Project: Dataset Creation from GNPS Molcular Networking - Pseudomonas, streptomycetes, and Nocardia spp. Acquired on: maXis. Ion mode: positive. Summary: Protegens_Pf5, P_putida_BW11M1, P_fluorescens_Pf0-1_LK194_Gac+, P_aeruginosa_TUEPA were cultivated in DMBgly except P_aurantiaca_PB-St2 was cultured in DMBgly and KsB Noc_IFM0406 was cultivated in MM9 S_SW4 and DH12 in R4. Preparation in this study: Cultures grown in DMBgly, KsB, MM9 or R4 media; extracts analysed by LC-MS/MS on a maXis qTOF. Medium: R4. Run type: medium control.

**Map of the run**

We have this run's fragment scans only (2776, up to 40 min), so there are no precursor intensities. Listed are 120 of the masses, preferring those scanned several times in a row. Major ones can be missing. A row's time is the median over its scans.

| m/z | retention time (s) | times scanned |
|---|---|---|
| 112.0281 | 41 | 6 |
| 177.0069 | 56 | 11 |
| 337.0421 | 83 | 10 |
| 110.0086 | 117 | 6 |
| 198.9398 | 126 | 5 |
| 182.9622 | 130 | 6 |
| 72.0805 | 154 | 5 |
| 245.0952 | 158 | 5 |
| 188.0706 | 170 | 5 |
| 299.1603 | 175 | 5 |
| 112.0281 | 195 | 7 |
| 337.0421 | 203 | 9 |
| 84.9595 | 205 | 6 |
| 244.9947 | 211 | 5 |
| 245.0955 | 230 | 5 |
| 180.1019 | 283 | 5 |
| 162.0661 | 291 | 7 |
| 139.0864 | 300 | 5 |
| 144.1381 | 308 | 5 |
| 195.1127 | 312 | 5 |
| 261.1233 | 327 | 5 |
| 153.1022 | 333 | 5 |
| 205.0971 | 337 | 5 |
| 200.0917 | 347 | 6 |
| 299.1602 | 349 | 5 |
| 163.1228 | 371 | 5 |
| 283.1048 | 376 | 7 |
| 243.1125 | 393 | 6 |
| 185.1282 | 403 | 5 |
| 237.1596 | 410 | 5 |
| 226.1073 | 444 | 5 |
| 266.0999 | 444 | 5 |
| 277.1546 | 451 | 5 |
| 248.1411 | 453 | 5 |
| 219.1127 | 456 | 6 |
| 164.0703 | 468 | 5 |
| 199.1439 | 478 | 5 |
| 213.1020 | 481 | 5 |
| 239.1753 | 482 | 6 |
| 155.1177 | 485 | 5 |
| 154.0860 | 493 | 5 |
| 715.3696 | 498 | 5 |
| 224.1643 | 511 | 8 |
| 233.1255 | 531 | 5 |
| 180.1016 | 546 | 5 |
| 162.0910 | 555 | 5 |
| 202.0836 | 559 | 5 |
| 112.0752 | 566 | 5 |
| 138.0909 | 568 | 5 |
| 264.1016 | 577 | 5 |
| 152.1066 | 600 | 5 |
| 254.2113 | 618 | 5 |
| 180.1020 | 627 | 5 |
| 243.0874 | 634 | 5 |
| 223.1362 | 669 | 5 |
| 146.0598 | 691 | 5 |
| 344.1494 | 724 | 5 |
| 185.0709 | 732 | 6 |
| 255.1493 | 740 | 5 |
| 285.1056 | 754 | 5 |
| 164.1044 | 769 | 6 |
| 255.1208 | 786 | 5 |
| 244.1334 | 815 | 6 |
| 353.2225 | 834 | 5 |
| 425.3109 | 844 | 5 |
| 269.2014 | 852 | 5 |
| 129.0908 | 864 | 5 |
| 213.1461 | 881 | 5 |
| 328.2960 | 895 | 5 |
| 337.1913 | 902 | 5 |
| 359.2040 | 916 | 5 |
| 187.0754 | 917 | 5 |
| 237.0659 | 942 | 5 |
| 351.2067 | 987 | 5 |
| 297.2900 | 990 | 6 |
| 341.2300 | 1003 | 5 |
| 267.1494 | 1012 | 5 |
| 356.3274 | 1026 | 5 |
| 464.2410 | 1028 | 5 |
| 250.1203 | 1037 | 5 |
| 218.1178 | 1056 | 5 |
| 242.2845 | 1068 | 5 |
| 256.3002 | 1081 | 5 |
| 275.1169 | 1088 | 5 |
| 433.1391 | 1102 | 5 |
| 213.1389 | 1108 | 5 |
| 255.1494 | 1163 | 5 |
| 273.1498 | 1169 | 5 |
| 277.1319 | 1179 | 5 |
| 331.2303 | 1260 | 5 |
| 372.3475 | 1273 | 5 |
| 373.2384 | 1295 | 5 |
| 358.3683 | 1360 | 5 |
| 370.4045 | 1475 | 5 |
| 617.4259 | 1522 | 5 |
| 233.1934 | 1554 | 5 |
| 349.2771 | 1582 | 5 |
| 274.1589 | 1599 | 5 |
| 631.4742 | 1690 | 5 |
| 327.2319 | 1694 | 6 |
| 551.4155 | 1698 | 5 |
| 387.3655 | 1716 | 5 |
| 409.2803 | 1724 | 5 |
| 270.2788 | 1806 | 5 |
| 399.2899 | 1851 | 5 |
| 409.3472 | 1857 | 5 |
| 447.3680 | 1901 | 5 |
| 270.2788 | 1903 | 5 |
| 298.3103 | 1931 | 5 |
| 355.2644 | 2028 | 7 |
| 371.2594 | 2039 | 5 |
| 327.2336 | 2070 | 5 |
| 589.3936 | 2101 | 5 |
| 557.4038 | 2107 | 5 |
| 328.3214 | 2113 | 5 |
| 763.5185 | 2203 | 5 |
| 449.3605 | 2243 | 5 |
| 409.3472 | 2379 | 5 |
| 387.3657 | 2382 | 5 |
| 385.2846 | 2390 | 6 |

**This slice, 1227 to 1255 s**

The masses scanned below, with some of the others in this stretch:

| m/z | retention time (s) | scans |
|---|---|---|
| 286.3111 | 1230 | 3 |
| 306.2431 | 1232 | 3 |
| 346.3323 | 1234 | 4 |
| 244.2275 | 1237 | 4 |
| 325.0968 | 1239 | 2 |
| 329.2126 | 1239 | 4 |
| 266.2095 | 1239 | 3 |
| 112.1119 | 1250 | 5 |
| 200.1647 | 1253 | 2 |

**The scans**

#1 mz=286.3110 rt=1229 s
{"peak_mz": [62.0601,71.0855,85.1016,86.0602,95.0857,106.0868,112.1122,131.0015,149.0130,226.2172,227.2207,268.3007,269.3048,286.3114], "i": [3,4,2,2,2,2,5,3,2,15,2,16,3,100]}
Ion C18H40NO+, likely [M+H]+ of C18H39NO; structure open.
Assigned peaks:
286.3114: precursor
268.3007: C18H38N+
112.1122: C7H14N+
95.0857: C7H11+
85.1016: C6H13+
71.0855: C5H11+
62.0601: C2H8NO+

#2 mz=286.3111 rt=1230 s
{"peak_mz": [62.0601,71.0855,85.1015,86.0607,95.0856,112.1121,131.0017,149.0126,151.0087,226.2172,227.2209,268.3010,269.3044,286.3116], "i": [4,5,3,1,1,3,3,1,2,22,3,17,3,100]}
Ion C18H40NO+, likely [M+H]+ of C18H39NO; structure open.
Assigned peaks:
286.3116: precursor
268.3010: C18H38N+
112.1121: C7H14N+
95.0856: C7H11+
85.1015: C6H13+
71.0855: C5H11+
62.0601: C2H8NO+

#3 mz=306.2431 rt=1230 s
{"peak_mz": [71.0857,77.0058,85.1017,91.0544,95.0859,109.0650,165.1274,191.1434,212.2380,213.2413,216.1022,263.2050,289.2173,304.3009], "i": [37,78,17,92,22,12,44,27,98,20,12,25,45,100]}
Tentative composition C19H32NO2+.

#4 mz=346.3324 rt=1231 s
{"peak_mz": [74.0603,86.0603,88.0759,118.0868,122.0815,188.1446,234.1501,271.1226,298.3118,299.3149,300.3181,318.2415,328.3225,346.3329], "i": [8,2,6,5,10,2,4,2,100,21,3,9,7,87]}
The ion is C20H44NO3+.
Candidates for C20H44NO3 [M]+, with the chance of each:
CCCCCCCCCCCCCCCC[N+](O)(CCO)CCO (in silico): 18%
other: 82%
Assigned peaks:
346.3329: precursor
328.3225: C20H42NO2+
298.3118: C19H40NO+
122.0815: C4H12NO3+
118.0868: C5H12NO2+
88.0759: C4H10NO+
74.0603: C3H8NO+

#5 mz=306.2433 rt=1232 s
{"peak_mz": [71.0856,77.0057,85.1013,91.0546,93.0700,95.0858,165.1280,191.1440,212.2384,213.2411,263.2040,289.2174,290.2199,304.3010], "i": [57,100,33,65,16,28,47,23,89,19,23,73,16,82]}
Tentative composition C19H32NO2+.
Assigned peaks:
289.2174: C19H29O2+
191.1440: C13H19O+
165.1280: C11H17O+
95.0858: C7H11+
93.0700: C7H9+
91.0546: C7H7+
85.1013: C6H13+
71.0856: C5H11+

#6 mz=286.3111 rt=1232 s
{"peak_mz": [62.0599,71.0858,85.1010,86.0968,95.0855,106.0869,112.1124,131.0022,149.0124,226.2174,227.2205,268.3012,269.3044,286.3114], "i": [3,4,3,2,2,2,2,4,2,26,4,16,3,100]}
Ion C18H40NO+, likely [M+H]+ of C18H39NO; structure open.

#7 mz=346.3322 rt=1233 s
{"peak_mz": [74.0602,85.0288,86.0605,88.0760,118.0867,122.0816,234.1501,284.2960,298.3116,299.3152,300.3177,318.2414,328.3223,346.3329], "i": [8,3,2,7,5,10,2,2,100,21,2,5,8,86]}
The ion is C20H44NO3+.
Candidates for C20H44NO3 [M]+, with the chance of each:
CCCCCCCCCCCCCCCC[N+](O)(CCO)CCO (in silico): 18%
other: 82%
Assigned peaks:
346.3329: precursor
328.3223: C20H42NO2+
298.3116: C19H40NO+
122.0816: C4H12NO3+
118.0867: C5H12NO2+
88.0760: C4H10NO+
74.0602: C3H8NO+

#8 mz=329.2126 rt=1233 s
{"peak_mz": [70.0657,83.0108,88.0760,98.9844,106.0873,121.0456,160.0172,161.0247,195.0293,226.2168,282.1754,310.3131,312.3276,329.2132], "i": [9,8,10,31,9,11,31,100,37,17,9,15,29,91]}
The ion is C16H34NaO3S+. A better scan would help confirm this.

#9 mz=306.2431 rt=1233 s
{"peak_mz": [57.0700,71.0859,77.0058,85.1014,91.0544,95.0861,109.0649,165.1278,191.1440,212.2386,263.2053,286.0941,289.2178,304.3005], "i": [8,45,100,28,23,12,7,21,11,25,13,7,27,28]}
Tentative composition C19H32NO2+.
Assigned peaks:
289.2178: C19H29O2+
191.1440: C13H19O+
165.1278: C11H17O+
109.0649: C7H9O+
95.0861: C7H11+
91.0544: C7H7+
85.1014: C6H13+
71.0859: C5H11+
57.0700: C4H9+

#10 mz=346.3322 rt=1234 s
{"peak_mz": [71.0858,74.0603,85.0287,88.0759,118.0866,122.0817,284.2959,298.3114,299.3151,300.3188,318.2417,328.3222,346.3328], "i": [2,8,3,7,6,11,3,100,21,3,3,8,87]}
The ion is C20H44NO3+. Class: Organonitrogen compounds.
Candidates for C20H44NO3 [M]+, with the chance of each:
CCCCCCCCCCCCCCCC[N+](O)(CCO)CCO (in silico): 18%
other: 82%
Assigned peaks:
346.3328: precursor
328.3222: C20H42NO2+
298.3114: C19H40NO+
122.0817: C4H12NO3+
118.0866: C5H12NO2+
88.0759: C4H10NO+
74.0603: C3H8NO+

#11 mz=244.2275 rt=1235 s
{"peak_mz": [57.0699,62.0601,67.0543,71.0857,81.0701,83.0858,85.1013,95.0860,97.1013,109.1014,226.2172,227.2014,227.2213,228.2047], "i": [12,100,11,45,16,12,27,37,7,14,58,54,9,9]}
[M+H]+, C14H29NO2, CCCCCCCCCCCC(=O)NCCO, N-lauroylethanolamine [level 2] Chain isomers are possible. Belongs to Organonitrogen compounds.
Assigned peaks:
227.2014: C14H27O2+
226.2172: C14H28NO+
109.1014: C8H13+
97.1013: C7H13+
95.0860: C7H11+
85.1013: C6H13+
83.0858: C6H11+
81.0701: C6H9+
71.0857: C5H11+
67.0543: C5H7+
62.0601: C2H8NO+
57.0699: C4H9+

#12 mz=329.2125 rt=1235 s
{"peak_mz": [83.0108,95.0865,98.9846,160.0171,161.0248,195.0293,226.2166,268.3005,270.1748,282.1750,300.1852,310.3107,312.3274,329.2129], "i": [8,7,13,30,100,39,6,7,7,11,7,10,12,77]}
Tentatively 2-(2-dodecylsulfinylethoxy)ethanol, CCCCCCCCCCCCS(=O)CCOCCO or a related isomer (C16H34O3S, [M+Na]+). Class: Organooxygen compounds. A better scan would help confirm this.
Assigned peaks:
329.2129: precursor
161.0248: C4H10NaO3S+
95.0865: C7H11+
83.0108: C2H4NaO2+

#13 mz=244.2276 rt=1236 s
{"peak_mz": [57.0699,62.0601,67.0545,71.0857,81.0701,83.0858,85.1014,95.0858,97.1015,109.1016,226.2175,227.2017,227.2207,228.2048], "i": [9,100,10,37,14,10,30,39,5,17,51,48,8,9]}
Neutral formula C14H29NO2 ([M+H]+); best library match N-lauroylethanolamine, SMILES CCCCCCCCCCCC(=O)NCCO. Branching and double-bond position are not determined by this spectrum.
Assigned peaks:
227.2017: C14H27O2+
226.2175: C14H28NO+
109.1016: C8H13+
97.1015: C7H13+
95.0858: C7H11+
85.1014: C6H13+
83.0858: C6H11+
81.0701: C6H9+
71.0857: C5H11+
67.0545: C5H7+
62.0601: C2H8NO+
57.0699: C4H9+

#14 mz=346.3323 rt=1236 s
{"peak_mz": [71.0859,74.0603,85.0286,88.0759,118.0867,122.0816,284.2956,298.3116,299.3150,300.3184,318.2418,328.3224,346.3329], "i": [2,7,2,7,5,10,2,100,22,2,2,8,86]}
The ion is C20H44NO3+.
Candidates for C20H44NO3 [M]+, with the chance of each:
CCCCCCCCCCCCCCCC[N+](O)(CCO)CCO (in silico): 18%
other: 82%
Assigned peaks:
346.3329: precursor
328.3224: C20H42NO2+
298.3116: C19H40NO+
122.0816: C4H12NO3+
118.0867: C5H12NO2+
88.0759: C4H10NO+
74.0603: C3H8NO+

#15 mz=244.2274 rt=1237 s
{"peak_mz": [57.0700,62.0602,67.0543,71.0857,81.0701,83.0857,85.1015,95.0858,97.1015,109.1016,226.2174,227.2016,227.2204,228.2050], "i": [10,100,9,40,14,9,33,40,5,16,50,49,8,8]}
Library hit: N-lauroylethanolamine; C14H29NO2; [M+H]+; CCCCCCCCCCCC(=O)NCCO. Shorthand NAE 12:0. The spectrum does not place double bonds or branches.
Assigned peaks:
227.2016: C14H27O2+
226.2174: C14H28NO+
109.1016: C8H13+
97.1015: C7H13+
95.0858: C7H11+
85.1015: C6H13+
83.0857: C6H11+
81.0701: C6H9+
71.0857: C5H11+
67.0543: C5H7+
62.0602: C2H8NO+
57.0700: C4H9+

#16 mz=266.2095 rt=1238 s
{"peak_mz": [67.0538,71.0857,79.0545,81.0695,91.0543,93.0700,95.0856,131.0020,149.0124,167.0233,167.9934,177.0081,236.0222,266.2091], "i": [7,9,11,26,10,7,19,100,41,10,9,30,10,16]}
Elutes with scan 11, and together they fit one molecule, C14H29NO2, as [M+H]+ there and [M+Na]+ here. The ion is then C14H29NNaO2+.

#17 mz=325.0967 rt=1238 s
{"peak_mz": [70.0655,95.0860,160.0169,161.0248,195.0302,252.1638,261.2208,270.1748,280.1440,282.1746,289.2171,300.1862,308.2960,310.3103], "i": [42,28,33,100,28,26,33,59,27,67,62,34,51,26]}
By mass alone: 95.0860 C7H11+, 70.0655 C4H8N+.

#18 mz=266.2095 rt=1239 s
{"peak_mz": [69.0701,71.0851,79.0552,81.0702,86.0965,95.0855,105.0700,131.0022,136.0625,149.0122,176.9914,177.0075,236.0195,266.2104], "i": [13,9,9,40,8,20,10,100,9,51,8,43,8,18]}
Appears at about the same time as scan 11, and together they fit one molecule, C14H29NO2, as [M+H]+ there and [M+Na]+ here. That would make the ion C14H29NNaO2+.

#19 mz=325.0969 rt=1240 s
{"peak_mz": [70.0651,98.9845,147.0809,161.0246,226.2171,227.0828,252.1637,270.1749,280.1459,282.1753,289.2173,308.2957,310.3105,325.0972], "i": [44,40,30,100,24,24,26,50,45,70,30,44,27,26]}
By mass alone: 70.0651 C4H8N+.

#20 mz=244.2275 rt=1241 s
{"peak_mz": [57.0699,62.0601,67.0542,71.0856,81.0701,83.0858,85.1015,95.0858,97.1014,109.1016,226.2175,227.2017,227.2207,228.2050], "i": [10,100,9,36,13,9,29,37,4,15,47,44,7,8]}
[M+H]+ of N-lauroylethanolamine (C14H29NO2); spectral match. C(=O)(CCCCCCCCCCC)NCCO In shorthand, NAE 12:0. Chain isomers are possible. Belongs to Organic nitrogen compounds / Organonitrogen compounds.
Assigned peaks:
227.2017: C14H27O2+
226.2175: C14H28NO+
109.1016: C8H13+
97.1014: C7H13+
95.0858: C7H11+
85.1015: C6H13+
83.0858: C6H11+
81.0701: C6H9+
71.0856: C5H11+
67.0542: C5H7+
62.0601: C2H8NO+
57.0699: C4H9+

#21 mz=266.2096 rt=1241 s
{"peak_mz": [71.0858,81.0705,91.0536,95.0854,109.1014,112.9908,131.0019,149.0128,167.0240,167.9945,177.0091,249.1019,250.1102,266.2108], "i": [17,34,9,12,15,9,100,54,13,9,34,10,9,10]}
Appears at about the same time as scan 11, and together they fit one molecule, C14H29NO2, as [M+H]+ there and [M+Na]+ here. The ion is then C14H29NNaO2+.

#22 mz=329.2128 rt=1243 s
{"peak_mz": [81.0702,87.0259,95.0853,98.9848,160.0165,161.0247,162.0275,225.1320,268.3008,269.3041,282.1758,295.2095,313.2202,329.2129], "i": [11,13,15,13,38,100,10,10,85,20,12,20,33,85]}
Tentative composition C21H29O3+. This spectrum alone may not be enough to confirm it.

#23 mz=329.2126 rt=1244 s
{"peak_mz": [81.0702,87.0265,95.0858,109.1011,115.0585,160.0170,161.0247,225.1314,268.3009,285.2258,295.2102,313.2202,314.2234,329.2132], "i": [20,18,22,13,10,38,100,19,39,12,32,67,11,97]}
Tentative composition C16H34NaO3S+. A better scan would help confirm this.
Candidates for C16H34O3S [M+Na]+, with the chance of each:
2-(2-dodecylsulfinylethoxy)ethanol, CCCCCCCCCCCCS(=O)CCOCCO: 44%
other: 56%
Assigned peaks:
329.2132: precursor
161.0247: C4H10NaO3S+
115.0585: C6H11S+
109.1011: C8H13+
95.0858: C7H11+
87.0265: C4H7S+
81.0702: C6H9+

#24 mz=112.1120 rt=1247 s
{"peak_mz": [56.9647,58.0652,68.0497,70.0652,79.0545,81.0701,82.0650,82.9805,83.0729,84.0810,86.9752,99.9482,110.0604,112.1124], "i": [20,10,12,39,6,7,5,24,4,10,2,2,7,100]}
Ion C7H14N+, likely [M+H]+ of C7H13N; structure open.
Assigned peaks:
112.1124: precursor
84.0810: C5H10N+
82.0650: C5H8N+
81.0701: C6H9+
70.0652: C4H8N+
68.0497: C4H6N+
58.0652: C3H8N+

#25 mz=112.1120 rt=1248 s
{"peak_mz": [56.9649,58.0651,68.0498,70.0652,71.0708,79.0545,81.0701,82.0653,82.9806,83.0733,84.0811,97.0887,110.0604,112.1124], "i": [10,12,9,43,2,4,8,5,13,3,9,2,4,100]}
Ion C7H14N+, likely [M+H]+ of C7H13N; structure open.
Assigned peaks:
112.1124: precursor
84.0811: C5H10N+
82.0653: C5H8N+
81.0701: C6H9+
70.0652: C4H8N+
68.0498: C4H6N+
58.0651: C3H8N+

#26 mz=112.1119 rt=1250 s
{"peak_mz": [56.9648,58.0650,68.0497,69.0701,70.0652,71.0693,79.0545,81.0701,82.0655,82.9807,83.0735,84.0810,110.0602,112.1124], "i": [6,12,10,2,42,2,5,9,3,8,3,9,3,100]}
Ion C7H14N+, likely [M+H]+ of C7H13N; structure open.
Assigned peaks:
112.1124: precursor
84.0810: C5H10N+
82.0655: C5H8N+
81.0701: C6H9+
70.0652: C4H8N+
68.0497: C4H6N+
58.0650: C3H8N+

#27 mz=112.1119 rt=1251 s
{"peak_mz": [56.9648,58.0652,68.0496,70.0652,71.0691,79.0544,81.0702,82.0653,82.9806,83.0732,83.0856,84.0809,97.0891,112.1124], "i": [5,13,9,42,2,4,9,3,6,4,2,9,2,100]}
Ion C7H14N+, likely [M+H]+ of C7H13N; structure open.
Assigned peaks:
112.1124: precursor
84.0809: C5H10N+
82.0653: C5H8N+
81.0702: C6H9+
70.0652: C4H8N+
68.0496: C4H6N+
58.0652: C3H8N+

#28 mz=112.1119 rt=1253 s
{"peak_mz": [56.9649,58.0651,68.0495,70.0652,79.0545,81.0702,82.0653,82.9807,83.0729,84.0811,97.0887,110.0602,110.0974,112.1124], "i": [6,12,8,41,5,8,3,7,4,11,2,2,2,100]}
Ion C7H14N+, likely [M+H]+ of C7H13N; structure open.
Assigned peaks:
112.1124: precursor
84.0811: C5H10N+
82.0653: C5H8N+
81.0702: C6H9+
70.0652: C4H8N+
68.0495: C4H6N+
58.0651: C3H8N+

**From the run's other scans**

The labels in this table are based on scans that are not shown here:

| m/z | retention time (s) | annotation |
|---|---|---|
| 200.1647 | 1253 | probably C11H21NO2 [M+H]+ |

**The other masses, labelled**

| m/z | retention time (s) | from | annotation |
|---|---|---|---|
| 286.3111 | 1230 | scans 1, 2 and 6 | probably C18H39NO [M+H]+ |
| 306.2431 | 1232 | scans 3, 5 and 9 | tentatively C19H32NO2+ |
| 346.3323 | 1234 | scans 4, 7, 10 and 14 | C20H44NO3+ |
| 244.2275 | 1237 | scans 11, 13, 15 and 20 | putatively N-lauroylethanolamine or an isomer, C14H29NO2 [M+H]+ |
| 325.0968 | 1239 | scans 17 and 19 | no label |
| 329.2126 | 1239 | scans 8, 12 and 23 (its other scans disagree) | tentatively 2-(2-dodecylsulfinylethoxy)ethanol or an isomer, C16H34O3S [M+Na]+ |
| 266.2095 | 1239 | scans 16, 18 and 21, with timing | probably [M+Na]+ of the molecule that gives 244.2275 (putatively N-lauroylethanolamine or an isomer) |
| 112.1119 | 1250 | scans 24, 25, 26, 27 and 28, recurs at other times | probably C7H13N [M+H]+ (perhaps background, or a peak's tail) |

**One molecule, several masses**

- At 1237 s, 2 masses probably come from one molecule, putatively N-lauroylethanolamine or an isomer (C14H29NO2): 244.2275 [M+H]+ and 266.2095 [M+Na]+.